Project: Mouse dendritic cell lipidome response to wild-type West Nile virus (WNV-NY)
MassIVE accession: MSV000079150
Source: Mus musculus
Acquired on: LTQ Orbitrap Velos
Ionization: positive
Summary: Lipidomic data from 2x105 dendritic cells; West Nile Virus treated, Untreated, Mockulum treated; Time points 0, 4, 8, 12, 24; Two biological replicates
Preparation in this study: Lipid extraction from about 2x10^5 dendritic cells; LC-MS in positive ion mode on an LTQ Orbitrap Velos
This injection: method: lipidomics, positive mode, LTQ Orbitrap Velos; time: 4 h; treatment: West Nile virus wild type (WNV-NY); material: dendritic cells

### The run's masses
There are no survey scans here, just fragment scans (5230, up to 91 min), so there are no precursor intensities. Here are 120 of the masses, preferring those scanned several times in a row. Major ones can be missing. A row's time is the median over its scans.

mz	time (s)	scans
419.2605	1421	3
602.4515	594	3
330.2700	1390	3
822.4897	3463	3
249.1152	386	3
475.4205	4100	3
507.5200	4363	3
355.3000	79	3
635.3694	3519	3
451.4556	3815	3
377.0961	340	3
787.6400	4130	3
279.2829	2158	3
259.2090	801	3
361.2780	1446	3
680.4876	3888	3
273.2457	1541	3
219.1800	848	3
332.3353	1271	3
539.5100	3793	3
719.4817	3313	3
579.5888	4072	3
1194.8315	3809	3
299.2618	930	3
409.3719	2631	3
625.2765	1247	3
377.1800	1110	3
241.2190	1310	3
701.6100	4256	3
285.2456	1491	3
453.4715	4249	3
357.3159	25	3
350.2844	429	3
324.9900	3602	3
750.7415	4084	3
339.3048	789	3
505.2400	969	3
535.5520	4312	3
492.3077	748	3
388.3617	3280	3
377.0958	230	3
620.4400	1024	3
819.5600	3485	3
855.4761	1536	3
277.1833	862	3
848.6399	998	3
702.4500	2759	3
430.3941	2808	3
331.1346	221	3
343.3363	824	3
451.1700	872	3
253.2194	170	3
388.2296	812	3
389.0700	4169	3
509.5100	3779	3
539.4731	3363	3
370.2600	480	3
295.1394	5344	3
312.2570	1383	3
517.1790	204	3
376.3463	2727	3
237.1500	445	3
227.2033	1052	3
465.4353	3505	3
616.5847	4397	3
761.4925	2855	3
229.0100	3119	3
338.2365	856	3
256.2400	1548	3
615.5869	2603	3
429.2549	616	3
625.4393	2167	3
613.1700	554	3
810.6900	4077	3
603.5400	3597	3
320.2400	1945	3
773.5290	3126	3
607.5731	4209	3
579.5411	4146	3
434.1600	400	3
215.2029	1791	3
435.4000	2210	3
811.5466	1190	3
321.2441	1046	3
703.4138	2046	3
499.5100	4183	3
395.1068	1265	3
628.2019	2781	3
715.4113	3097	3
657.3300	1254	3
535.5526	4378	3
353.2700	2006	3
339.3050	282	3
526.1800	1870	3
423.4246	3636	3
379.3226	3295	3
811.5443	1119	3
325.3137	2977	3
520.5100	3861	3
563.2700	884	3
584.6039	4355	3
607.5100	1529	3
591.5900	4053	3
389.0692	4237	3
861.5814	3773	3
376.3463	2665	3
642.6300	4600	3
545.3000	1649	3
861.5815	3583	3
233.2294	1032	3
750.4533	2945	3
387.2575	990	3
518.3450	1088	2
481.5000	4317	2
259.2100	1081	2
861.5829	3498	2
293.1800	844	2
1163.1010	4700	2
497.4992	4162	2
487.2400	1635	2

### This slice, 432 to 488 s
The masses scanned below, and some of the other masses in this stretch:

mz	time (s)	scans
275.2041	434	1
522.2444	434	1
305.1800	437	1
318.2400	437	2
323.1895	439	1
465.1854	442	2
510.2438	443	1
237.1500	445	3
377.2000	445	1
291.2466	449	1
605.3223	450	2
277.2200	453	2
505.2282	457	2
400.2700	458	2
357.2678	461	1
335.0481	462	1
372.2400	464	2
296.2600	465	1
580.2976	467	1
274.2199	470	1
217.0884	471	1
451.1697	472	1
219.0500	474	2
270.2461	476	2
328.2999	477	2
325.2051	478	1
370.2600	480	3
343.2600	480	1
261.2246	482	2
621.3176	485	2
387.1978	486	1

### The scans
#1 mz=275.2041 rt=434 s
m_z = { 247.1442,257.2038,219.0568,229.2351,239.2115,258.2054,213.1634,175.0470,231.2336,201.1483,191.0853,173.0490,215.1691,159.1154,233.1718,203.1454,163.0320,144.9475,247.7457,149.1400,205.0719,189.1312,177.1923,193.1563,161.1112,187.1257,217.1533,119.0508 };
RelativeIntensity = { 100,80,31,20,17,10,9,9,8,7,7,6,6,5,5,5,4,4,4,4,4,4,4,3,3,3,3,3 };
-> Ion formula probably C18H27O2+. This scan alone may not settle the call. Much of the strong signal is not assigned to this ion.

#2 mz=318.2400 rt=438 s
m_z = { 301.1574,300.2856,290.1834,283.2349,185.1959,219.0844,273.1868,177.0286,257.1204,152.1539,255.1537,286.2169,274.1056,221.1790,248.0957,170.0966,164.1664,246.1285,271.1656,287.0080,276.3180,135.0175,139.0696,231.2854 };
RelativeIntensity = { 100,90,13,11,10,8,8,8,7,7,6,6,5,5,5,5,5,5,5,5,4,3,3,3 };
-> Ion formula probably C18H33NNaO2+. Another ion of the same compound would help confirm this. Much of the strong signal is not assigned to this ion.

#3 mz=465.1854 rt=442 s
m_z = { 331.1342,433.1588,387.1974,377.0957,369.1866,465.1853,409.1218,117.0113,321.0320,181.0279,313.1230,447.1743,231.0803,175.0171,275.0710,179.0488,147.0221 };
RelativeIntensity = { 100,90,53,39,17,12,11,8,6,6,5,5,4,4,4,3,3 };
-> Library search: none. Ranked ion formulas (unconfirmed): C21H29N4O6S+, score 0.10; C27H30O5P+, score 0.09. Losses from the precursor: CH4O to 433.1588, C4H8 to 409.1218.

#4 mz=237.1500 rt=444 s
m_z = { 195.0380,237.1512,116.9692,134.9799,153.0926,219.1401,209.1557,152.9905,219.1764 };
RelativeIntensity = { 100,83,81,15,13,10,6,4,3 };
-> Ion formula C14H21O3+; adduct and structure open. Much of the strong signal is not assigned to this ion.

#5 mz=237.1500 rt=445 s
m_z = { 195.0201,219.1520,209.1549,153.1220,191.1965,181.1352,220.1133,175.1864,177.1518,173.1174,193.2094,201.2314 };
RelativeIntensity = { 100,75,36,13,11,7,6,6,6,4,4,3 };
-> Ion formula probably C14H21O3+. This scan alone may not settle the call. Much of the strong signal is not assigned to this ion.

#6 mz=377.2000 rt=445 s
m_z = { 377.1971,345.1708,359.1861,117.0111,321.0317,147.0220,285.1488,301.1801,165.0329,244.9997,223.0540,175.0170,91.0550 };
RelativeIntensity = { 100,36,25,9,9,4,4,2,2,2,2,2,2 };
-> Ion formula probably C19H30NaO6+. Estimated probability 0.70.
Assigned peaks:
377.1971 = C19H30NaO6+ precursor
359.1861 = C19H28NaO5+ (loss of H2O)
345.1708 = C18H26NaO5+ (loss of CH4O)
91.0550 = C7H7+

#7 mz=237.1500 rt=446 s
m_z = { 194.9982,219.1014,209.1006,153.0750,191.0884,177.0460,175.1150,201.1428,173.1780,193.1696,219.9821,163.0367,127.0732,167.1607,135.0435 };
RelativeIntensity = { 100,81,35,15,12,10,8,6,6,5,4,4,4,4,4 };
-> Ion formula probably C14H21O3+. This scan alone may not settle the call. Much of the strong signal is not assigned to this ion.

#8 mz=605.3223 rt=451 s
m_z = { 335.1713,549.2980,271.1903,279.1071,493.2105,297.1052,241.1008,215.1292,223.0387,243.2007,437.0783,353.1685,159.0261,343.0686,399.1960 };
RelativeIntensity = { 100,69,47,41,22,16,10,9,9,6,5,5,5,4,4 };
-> Likely Bis (2,4-di-tert-butylphenyl) pentaerythritol diphosphite, CC(C)(C)c1ccc(OP2OCC3(CO2)COP(Oc2ccc(C(C)(C)C)cc2C(C)(C)C)OC3)c(C(C)(C)C)c1 (C33H50O6P2, [M+H]+). Estimated probability 0.73. Likely class: Benzene and substituted derivatives. This scan alone may not settle the call.
Possible structures for C33H50O6P2 [M+H]+ (probability):
Bis (2,4-di-tert-butylphenyl) pentaerythritol diphosphite, CC(C)(C)c1ccc(OP2OCC3(CO2)COP(Oc2ccc(C(C)(C)C)cc2C(C)(C)C)OC3)c(C(C)(C)C)c1 0.73
not listed 0.27
Assigned peaks:
549.2980 = C30H47O5P2+ (loss of C3H4O)
243.2007 = C14H27O3+
241.1008 = C12H18O3P+

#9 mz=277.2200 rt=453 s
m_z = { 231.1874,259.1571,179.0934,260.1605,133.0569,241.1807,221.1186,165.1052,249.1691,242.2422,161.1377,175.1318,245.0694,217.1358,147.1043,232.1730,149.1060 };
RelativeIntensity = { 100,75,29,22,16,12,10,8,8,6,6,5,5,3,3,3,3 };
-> Ion formula probably C18H29O2+. This scan alone may not settle the call. Much of the strong signal is not assigned to this ion.

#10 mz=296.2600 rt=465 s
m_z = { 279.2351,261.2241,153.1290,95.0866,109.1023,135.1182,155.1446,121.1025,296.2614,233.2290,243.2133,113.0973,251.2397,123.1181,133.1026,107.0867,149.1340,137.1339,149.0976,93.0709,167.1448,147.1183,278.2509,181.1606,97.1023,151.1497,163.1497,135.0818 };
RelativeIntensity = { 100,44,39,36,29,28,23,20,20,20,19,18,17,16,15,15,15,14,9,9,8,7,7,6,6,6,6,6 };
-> Ion formula C18H34NO2+; adduct and structure open. Estimated probability 0.99.
Assigned peaks:
296.2614 = C18H34NO2+ precursor
279.2351 = C18H31O2+ (loss of NH3)
278.2509 = C18H32NO+ (loss of H2O)
261.2241 = C18H29O+ (loss of H2O + NH3)
251.2397 = C17H31O+ (loss of CH3NO)
243.2133 = C18H27+ (loss of 2 H2O + NH3)
233.2290 = C17H29+ (loss of CH5NO2)
181.1606 = C12H21O+
167.1448 = C11H19O+
163.1497 = C12H19+
155.1446 = C10H19O+
153.1290 = C10H17O+
151.1497 = C11H19+
149.1340 = C11H17+
149.0976 = C10H13O+
147.1183 = C11H15+
137.1339 = C10H17+
135.1182 = C10H15+
135.0818 = C9H11O+
133.1026 = C10H13+
123.1181 = C9H15+
121.1025 = C9H13+
113.0973 = C7H13O+
109.1023 = C8H13+
107.0867 = C8H11+
97.1023 = C7H13+
95.0866 = C7H11+
93.0709 = C7H9+

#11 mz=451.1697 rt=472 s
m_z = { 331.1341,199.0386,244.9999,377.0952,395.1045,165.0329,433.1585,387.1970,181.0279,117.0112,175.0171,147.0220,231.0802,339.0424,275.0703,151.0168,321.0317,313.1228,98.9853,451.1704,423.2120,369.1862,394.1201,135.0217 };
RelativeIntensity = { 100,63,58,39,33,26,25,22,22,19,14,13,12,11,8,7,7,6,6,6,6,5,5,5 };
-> Ion formula probably C19H33O8P2+. Estimated probability 0.51.
Assigned peaks:
451.1704 = C19H33O8P2+ precursor
433.1585 = C19H31O7P2+ (loss of H2O)
395.1045 = C15H25O8P2+ (loss of C4H8)
377.0952 = C15H23O7P2+ (loss of C4H10O)
369.1862 = C19H30O5P+ (loss of H3O3P)
339.0424 = C11H17O8P2+
321.0317 = C11H15O7P2+
313.1228 = C15H22O5P+
231.0802 = C10H16O4P+
181.0279 = C5H10O5P+
175.0171 = C6H8O4P+
165.0329 = C5H10O4P+
151.0168 = C4H8O4P+
147.0220 = C5H8O3P+
135.0217 = C4H8O3P+
98.9853 = H4O4P+

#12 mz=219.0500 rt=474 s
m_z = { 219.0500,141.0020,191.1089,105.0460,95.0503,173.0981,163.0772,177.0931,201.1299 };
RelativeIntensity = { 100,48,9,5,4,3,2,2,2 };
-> Likely Diphenylsulfone, O=S(=O)(c1ccccc1)c1ccccc1 (C12H10O2S, [M+H]+). This scan alone may not settle the call. Estimated probability 0.82.
Possible structures for C12H10O2S [M+H]+ (probability):
Diphenylsulfone, O=S(=O)(c1ccccc1)c1ccccc1 0.82
not listed 0.18
Assigned peaks:
219.0500 = C12H11O2S+ precursor
141.0020 = C6H5O2S+ (piece *S(=O)(=O)c1ccccc1)
95.0503 = C6H7O+

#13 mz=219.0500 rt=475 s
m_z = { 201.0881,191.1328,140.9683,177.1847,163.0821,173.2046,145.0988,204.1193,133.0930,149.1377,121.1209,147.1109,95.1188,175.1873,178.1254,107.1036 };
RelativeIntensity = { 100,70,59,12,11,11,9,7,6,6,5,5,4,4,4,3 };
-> Ion formula probably C12H11O2S+. This scan alone may not settle the call. Much of the strong signal is not assigned to this ion.

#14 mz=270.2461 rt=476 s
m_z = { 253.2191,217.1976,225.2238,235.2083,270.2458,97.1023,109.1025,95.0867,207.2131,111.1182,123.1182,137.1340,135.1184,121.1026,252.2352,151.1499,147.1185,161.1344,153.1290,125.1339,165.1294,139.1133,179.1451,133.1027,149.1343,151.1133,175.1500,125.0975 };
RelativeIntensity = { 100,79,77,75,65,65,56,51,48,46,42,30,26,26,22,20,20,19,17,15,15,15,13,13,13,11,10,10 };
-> Ion formula C16H32NO2+; adduct and structure open. Estimated probability 0.99.
Assigned peaks:
270.2458 = C16H32NO2+ precursor
253.2191 = C16H29O2+ (loss of NH3)
252.2352 = C16H30NO+ (loss of H2O)
235.2083 = C16H27O+ (loss of H2O + NH3)
225.2238 = C15H29O+ (loss of CH3NO)
217.1976 = C16H25+ (loss of 2 H2O + NH3)
207.2131 = C15H27+ (loss of CH5NO2)
175.1500 = C13H19+
153.1290 = C10H17O+
151.1499 = C11H19+
147.1185 = C11H15+
139.1133 = C9H15O+
137.1340 = C10H17+
135.1184 = C10H15+
133.1027 = C10H13+
125.1339 = C9H17+
125.0975 = C8H13O+
123.1182 = C9H15+
121.1026 = C9H13+
111.1182 = C8H15+
109.1025 = C8H13+
97.1023 = C7H13+
95.0867 = C7H11+

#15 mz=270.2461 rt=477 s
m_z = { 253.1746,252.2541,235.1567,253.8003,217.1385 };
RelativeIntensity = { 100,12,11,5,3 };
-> Ion formula C16H32NO2+; adduct and structure open. This scan alone may not settle the call. Much of the strong signal is not assigned to this ion.

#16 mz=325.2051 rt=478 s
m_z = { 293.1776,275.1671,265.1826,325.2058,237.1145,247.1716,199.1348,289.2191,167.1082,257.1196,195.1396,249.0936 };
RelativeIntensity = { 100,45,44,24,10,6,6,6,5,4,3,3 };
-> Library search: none. Ranked ion formulas (unconfirmed): C18H29O5+, score 0.16. Losses from the precursor: CH4O to 293.1776, C2H4O2 to 265.1826.

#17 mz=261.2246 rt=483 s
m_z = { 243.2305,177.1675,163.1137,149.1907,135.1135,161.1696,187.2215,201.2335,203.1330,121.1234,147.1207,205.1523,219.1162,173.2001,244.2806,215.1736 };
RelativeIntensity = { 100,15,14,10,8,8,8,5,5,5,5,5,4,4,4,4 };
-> Ion formula C18H29O+; adduct and structure open. This scan alone may not settle the call. Much of the strong signal is not assigned to this ion.

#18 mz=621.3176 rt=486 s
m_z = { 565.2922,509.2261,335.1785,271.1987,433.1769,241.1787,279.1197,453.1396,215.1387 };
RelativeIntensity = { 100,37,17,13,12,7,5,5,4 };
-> Ion C33H51O7P2+, likely [M+H]+ of C33H50O7P2; structure open. Estimated probability 0.89. Likely class: Benzene and substituted derivatives. This scan alone may not settle the call.
Possible structures for C33H50O7P2 [M+H]+ (probability):
CC(C)(C)c1ccc(OP2OCC3(CO2)COP(=O)(Oc2ccc(C(C)(C)C)cc2C(C)(C)C)OC3)c(C(C)(C)C)c1 0.29
CC(C)(C)c1ccc(OP2(=O)OCC3(CO2)COP(=O)(c2ccc(C(C)(C)C)cc2C(C)(C)C)OC3)c(C(C)(C)C)c1 (in silico) 0.03
not listed 0.68
Assigned peaks:
565.2922 = C30H47O6P2+ (loss of C3H4O)
509.2261 = C26H39O6P2+
433.1769 = C23H31O4P2+

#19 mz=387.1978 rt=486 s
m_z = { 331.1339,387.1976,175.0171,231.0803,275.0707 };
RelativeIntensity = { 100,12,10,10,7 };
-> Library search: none. Ranked ion formulas (unconfirmed): C18H31N2O5S+, score 0.11. Losses from the precursor: C4H8 to 331.1339.

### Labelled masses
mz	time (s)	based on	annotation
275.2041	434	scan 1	tentatively C18H27O2+ (the spectrum may be mixed)
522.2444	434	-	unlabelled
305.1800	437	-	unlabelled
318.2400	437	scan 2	tentatively C18H33NNaO2+ (the spectrum may be mixed)
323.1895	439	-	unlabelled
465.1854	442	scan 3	unlabelled
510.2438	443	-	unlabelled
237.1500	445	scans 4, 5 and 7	probably C14H21O3+ (the spectrum may be mixed)
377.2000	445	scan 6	tentatively C19H30NaO6+
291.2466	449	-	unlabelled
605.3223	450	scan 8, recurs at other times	likely Bis (2,4-di-tert-butylphenyl) pentaerythritol diphosphite, C33H50O6P2 [M+H]+, usually a lab contaminant (perhaps background, or a peak's tail)
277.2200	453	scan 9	tentatively C18H29O2+ (the spectrum may be mixed)
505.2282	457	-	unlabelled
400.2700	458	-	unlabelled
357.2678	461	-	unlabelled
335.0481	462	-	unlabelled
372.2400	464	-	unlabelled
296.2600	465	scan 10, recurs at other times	C18H34NO2+ (perhaps background, or a peak's tail)
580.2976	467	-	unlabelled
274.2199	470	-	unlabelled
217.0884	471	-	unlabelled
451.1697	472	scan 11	tentatively C19H33O8P2+
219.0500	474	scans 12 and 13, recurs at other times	likely Diphenylsulfone, C12H10O2S [M+H]+, usually a lab contaminant (perhaps background, or a peak's tail)
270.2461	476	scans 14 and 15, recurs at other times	C16H32NO2+ (perhaps background, or a peak's tail)
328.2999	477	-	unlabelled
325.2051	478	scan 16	unlabelled
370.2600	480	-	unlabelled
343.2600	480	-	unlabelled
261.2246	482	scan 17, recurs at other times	probably C18H29O+ (the spectrum may be mixed) (perhaps background, or a peak's tail)
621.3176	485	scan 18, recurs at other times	probably C33H50O7P2 [M+H]+ (perhaps background, or a peak's tail)
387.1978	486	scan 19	unlabelled